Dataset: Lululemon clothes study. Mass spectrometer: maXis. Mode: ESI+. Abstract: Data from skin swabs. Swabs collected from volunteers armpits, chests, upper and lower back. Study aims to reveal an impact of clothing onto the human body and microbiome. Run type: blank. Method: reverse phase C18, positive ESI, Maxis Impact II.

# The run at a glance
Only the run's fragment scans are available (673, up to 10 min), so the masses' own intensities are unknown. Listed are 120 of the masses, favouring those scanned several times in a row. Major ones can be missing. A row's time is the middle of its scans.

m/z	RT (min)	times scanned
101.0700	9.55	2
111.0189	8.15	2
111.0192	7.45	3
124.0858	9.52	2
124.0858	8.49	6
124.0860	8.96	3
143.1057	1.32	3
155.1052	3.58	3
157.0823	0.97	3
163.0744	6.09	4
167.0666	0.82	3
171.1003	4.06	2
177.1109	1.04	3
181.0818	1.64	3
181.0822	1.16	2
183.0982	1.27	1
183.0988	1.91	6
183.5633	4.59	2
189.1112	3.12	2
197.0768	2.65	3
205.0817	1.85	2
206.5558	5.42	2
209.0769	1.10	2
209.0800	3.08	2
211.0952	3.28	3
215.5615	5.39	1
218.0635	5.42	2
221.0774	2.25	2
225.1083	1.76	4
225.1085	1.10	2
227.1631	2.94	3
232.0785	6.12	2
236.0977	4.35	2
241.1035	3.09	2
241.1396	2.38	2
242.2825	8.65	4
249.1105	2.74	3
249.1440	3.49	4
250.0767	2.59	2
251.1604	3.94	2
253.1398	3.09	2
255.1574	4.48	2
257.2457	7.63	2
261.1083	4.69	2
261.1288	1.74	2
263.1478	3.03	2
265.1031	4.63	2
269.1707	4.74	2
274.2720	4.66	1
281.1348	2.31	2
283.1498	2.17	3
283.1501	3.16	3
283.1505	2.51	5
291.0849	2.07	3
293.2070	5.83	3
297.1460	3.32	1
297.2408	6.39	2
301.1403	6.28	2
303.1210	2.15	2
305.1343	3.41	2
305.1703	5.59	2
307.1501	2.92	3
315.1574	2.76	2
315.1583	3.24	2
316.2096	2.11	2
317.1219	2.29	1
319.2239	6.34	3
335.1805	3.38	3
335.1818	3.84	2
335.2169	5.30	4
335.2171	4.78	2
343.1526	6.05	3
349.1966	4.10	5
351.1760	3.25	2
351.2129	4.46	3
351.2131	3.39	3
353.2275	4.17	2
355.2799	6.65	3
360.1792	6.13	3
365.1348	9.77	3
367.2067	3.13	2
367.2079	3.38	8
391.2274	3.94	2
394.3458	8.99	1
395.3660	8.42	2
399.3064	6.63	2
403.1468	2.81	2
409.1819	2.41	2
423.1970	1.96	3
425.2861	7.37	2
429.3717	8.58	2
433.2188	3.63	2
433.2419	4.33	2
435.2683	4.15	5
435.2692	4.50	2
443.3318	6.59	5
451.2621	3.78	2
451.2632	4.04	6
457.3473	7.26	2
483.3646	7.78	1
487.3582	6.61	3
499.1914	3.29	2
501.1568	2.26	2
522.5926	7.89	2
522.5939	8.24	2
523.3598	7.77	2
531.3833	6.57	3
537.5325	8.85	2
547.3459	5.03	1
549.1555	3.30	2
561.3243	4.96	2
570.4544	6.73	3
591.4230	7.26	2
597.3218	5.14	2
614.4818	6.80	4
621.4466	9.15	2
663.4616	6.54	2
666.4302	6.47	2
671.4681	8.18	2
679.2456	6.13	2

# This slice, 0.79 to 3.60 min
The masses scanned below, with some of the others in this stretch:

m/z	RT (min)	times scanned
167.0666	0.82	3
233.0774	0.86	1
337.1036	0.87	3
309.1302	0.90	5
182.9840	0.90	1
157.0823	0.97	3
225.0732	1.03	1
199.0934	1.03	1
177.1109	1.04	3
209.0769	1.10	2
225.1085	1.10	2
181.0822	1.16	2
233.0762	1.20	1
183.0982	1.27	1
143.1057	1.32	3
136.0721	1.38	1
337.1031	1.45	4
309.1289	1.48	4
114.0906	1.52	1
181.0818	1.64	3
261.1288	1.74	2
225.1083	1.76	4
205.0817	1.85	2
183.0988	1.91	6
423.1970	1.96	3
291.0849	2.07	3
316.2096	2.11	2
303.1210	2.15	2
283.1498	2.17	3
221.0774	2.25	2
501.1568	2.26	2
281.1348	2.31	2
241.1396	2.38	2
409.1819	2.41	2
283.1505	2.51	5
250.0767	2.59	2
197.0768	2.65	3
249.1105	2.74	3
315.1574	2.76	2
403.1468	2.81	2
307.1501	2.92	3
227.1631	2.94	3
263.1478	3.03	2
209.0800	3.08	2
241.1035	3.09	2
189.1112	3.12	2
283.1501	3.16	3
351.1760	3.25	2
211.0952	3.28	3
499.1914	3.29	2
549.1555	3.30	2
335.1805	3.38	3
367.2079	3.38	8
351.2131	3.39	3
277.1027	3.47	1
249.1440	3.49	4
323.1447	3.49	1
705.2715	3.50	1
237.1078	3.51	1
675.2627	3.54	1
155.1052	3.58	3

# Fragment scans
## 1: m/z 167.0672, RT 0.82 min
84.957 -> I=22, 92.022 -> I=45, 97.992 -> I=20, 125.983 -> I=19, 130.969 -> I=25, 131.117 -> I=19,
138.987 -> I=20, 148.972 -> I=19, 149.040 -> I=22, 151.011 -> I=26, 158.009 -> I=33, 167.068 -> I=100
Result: Ion formula probably C7H12NaO3+. Another ion of the same compound would help confirm this. Some main peaks are unassigned, so the spectrum may be mixed.

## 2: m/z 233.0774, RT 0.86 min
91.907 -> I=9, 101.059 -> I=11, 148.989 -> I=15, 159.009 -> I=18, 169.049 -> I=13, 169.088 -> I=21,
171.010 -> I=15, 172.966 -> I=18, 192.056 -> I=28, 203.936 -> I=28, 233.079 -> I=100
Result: Ion formula probably C11H14NaO4+. Another ion of the same compound would help confirm this.

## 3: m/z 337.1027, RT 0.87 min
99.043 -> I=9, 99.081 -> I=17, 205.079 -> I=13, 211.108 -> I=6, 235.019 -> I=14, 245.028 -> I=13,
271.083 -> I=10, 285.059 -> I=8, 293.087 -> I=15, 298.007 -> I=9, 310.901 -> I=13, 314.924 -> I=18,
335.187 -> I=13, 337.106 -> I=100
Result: The ion is C18H18NaO5+. Another ion of the same compound would help confirm this.

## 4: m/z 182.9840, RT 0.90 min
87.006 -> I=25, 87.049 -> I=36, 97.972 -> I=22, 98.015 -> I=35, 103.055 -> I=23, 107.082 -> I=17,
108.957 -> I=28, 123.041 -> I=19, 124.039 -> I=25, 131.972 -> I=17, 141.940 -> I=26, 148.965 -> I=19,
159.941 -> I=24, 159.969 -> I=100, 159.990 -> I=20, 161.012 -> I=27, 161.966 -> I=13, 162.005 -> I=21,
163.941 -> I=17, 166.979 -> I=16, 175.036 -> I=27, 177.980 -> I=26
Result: Reads as inorganic or metal-containing ion. This scan alone may not settle the call.

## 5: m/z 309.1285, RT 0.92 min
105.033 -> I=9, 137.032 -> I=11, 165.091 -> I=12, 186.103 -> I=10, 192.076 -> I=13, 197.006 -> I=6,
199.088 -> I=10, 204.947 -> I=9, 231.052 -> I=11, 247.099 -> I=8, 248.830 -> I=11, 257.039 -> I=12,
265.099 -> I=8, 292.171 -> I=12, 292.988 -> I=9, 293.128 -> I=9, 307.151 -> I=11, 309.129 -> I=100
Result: Ion formula probably C14H22NaO6+. Another ion of the same compound would help confirm this.

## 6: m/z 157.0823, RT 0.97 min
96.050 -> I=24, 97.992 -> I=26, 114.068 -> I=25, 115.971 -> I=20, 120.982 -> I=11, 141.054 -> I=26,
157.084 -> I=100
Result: Ion formula probably C6H14NaO3+. This scan alone may not settle the call.

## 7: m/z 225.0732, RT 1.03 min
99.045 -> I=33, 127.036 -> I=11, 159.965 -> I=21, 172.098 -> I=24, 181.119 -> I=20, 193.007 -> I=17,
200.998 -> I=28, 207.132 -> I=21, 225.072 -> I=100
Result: Ion formula probably C9H14NaO5+. Another ion of the same compound would help confirm this.

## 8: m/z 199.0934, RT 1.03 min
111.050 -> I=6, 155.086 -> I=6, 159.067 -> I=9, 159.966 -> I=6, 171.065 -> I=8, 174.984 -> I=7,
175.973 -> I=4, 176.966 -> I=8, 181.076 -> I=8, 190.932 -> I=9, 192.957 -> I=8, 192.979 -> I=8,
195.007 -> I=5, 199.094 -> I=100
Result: Ion formula probably C8H16NaO4+. Another ion of the same compound would help confirm this.

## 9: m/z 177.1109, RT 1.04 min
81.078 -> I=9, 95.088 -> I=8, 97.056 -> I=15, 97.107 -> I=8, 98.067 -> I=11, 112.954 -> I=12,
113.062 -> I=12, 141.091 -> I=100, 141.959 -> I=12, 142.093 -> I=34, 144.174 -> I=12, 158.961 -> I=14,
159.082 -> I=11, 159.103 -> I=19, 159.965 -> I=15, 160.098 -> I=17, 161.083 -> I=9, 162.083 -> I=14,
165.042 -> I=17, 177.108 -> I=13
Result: The ion is C8H17O4+. This scan alone may not settle the call.

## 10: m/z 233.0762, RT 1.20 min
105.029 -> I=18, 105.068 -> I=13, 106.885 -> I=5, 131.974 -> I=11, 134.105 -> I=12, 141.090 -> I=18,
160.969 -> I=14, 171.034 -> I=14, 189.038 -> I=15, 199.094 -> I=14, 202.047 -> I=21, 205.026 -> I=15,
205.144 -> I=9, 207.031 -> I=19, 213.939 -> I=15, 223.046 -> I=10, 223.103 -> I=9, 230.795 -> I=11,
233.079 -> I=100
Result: Ion formula probably C11H14NaO4+. This scan alone may not settle the call.

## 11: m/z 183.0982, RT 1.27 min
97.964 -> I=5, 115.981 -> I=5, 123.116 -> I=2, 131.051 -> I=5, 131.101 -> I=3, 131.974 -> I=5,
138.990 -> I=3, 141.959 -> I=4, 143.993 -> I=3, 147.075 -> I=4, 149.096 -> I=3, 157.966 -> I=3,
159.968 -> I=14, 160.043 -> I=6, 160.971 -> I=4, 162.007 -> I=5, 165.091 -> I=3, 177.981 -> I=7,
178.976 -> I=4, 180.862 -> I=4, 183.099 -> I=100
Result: Reads as inorganic or metal-containing ion. This scan alone may not settle the call.

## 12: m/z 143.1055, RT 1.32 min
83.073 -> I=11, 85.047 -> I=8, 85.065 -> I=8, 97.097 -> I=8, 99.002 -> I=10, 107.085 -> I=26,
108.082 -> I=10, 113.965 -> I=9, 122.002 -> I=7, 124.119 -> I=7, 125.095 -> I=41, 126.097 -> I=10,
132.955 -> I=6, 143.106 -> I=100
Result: C8H15O2+; most likely C8H14O2 as [M+H]+. No structure assigned.

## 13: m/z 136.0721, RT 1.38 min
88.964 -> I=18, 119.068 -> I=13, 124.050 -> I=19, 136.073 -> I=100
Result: Ion formula probably C6H11NNaO+. This scan alone may not settle the call.

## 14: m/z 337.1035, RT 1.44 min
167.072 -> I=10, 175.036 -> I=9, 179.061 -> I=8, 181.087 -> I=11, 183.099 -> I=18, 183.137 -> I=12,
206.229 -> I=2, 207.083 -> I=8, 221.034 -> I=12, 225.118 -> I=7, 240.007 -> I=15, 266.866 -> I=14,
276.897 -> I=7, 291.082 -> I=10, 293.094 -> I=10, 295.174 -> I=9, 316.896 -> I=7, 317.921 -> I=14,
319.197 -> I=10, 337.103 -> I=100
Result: The ion is C18H18NaO5+. Another ion of the same compound would help confirm this.

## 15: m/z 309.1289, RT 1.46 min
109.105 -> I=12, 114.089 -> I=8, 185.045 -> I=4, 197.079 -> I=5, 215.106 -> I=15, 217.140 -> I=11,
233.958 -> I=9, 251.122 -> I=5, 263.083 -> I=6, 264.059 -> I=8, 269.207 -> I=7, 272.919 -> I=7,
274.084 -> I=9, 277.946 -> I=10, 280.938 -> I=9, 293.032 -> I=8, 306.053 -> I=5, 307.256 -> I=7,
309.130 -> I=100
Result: Ion formula probably C14H22NaO6+. Another ion of the same compound would help confirm this.

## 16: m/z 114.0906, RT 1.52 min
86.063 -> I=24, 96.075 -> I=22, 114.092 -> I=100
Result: The ion is C6H12NO+. This scan alone may not settle the call.

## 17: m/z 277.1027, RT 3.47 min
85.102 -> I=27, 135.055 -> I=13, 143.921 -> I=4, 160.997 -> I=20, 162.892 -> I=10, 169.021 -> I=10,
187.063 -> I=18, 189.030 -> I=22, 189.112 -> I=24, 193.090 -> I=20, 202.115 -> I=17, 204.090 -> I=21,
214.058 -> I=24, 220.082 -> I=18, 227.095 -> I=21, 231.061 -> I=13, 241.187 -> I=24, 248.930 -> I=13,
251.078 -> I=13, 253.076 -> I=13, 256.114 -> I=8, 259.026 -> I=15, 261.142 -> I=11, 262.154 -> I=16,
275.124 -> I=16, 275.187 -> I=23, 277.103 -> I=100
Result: Precursor loses C2H6O to 231.061. By mass alone: 85.102 C6H13+.

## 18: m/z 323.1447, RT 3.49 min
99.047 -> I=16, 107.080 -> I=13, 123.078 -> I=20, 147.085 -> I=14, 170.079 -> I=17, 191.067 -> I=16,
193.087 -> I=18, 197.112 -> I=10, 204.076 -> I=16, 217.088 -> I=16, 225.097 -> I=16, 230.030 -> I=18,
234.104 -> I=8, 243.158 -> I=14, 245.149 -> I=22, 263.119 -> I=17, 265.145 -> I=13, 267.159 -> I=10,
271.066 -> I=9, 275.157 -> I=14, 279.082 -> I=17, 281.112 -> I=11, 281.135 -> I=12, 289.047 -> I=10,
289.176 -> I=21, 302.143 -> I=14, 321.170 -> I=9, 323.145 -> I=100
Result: Precursor loses C2H2O to 281.135. By mass alone: 107.080 C3H11N2O2+.

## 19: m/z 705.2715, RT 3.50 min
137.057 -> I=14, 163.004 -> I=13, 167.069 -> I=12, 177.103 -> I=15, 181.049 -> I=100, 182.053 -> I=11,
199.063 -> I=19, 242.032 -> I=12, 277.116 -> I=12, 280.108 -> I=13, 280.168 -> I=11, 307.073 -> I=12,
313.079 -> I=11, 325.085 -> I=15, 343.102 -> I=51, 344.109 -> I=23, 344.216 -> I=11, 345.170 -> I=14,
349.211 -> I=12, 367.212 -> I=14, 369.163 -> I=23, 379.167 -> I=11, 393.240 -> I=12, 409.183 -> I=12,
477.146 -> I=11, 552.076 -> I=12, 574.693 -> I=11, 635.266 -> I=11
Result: C35H45O15+; most likely C35H44O15 as [M+H]+. No structure assigned. Class: Lignan glycosides. This scan alone may not settle the call.
Assigned peaks:
  167.069: C9H11O3+
  181.049: C9H9O4+
  313.079: C10H17O11+
  325.085: C22H13O3+
  343.102: C15H19O9+
  345.170: C20H25O5+
  367.212: C20H31O6+
  369.163: C29H21+
  379.167: C27H23O2+
  393.240: C26H33O3+
  409.183: C21H29O8+
  635.266: C32H43O13+ loss of C3H2O2
Possible structures for C35H44O15 [M+H]+ (probability):
  COc1cc(CC(CO)C(CO)Cc2ccc(OC3OC(COC(=O)c4cc(OC)c(O)c(OC)c4)C(O)C(O)C3O)c(OC)c2)ccc1O (in silico) 0.13
  not listed 0.87

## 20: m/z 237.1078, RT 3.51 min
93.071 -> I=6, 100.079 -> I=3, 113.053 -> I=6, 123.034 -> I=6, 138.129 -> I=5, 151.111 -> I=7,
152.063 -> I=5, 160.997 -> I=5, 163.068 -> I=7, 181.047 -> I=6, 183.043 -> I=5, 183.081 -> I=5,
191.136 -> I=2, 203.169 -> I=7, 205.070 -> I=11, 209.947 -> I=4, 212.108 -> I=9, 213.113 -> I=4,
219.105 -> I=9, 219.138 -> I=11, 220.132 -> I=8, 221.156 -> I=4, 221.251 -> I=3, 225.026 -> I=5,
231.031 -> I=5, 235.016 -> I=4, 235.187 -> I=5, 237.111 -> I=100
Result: Ion formula probably C11H18NaO4+. Another ion of the same compound would help confirm this.

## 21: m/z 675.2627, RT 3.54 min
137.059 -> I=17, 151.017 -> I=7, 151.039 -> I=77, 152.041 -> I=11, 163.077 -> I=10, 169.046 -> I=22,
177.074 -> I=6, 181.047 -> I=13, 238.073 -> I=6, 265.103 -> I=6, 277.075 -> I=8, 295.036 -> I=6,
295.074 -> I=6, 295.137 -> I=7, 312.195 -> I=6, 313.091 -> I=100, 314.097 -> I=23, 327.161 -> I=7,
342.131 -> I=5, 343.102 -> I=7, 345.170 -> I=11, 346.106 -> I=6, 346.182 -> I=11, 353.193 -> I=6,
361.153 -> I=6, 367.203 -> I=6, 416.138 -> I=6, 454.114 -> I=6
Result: Tentatively COc1cc(CC(CO)C(CO)Cc2ccc(OC3OC(COC(=O)c4ccc(O)c(OC)c4)C(O)C(O)C3O)c(OC)c2)ccc1O or a related isomer (C34H42O14, [M+H]+). Class: Lignan glycosides.
Assigned peaks:
  137.059: C8H9O2+
  151.039: C8H7O3+
  163.077: C10H11O2+
  265.103: C21H13+
  277.075: C7H17O11+
  295.074: C21H11O2+
  295.137: C12H23O8+
  313.091: C14H17O8+
  343.102: C15H19O9+
  345.170: C20H25O5+
  361.153: C16H25O9+
  367.203: C27H27O+
Possible structures for C34H42O14 [M+H]+ (probability):
  COc1cc(CC(CO)C(CO)Cc2ccc(OC3OC(COC(=O)c4ccc(O)c(OC)c4)C(O)C(O)C3O)c(OC)c2)ccc1O 0.44
  not listed 0.56

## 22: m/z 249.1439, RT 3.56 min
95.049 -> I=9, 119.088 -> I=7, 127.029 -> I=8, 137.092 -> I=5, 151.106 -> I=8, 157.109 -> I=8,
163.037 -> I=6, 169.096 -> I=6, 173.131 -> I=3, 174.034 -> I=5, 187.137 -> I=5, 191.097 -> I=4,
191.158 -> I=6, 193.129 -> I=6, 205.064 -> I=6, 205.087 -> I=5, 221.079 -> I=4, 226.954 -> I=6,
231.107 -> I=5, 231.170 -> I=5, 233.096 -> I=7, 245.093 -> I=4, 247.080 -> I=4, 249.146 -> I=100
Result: Ion formula probably C13H22NaO3+. Another ion of the same compound would help confirm this.

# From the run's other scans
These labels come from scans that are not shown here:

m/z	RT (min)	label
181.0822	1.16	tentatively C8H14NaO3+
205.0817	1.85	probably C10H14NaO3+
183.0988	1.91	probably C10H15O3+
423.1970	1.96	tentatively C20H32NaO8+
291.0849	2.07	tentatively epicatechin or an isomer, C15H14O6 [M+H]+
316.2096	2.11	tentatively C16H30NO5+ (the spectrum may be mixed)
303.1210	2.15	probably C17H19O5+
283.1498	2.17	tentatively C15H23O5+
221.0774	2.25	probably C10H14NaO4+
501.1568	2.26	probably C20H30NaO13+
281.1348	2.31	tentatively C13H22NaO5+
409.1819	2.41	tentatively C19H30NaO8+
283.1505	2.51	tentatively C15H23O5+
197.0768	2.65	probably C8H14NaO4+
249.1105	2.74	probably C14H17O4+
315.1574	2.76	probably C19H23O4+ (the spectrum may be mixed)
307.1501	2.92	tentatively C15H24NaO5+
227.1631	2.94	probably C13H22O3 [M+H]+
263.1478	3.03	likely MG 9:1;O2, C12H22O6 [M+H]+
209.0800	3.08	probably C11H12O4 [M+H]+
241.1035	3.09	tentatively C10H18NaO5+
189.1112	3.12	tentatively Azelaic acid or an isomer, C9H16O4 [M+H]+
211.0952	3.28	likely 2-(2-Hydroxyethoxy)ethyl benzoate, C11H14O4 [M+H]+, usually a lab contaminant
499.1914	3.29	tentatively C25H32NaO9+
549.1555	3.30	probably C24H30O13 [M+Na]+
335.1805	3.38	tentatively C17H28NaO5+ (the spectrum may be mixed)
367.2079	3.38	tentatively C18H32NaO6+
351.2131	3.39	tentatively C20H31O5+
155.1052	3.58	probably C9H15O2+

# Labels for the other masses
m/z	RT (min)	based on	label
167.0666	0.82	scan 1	tentatively C7H12NaO3+ (the spectrum may be mixed)
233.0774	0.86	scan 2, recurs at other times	tentatively C11H14NaO4+ (perhaps background, or a peak's tail)
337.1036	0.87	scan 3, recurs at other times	probably C18H18NaO5+ (perhaps background, or a peak's tail)
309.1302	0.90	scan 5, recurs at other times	tentatively C14H22NaO6+ (perhaps background, or a peak's tail)
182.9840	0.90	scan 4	probably an inorganic or metal-containing ion
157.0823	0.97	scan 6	tentatively C6H14NaO3+
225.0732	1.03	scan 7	tentatively C9H14NaO5+
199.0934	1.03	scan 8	tentatively C8H16NaO4+
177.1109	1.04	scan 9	probably C8H17O4+
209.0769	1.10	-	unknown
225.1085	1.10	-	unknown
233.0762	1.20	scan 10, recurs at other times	tentatively C11H14NaO4+ (perhaps background, or a peak's tail)
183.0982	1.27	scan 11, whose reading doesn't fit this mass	unknown
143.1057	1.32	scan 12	probably C8H14O2 [M+H]+
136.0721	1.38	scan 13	tentatively C6H11NNaO+
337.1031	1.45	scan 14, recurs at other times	probably C18H18NaO5+ (perhaps background, or a peak's tail)
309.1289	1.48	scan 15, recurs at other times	tentatively C14H22NaO6+ (perhaps background, or a peak's tail)
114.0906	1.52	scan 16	probably C6H12NO+
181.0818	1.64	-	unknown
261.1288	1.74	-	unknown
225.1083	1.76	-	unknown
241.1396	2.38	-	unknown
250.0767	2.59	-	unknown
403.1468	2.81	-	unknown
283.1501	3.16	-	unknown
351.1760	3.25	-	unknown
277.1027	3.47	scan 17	unknown
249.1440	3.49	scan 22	tentatively C13H22NaO3+
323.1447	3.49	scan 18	unknown
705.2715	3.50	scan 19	probably C35H44O15 [M+H]+
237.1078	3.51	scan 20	tentatively C11H18NaO4+
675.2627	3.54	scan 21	tentatively COc1cc(CC(CO)C(CO)Cc2ccc(OC3OC(COC(=O)c4ccc(O)c(OC)c4)C(O)C(O)C3O)c(OC)c2)ccc1O or an isomer, C34H42O14 [M+H]+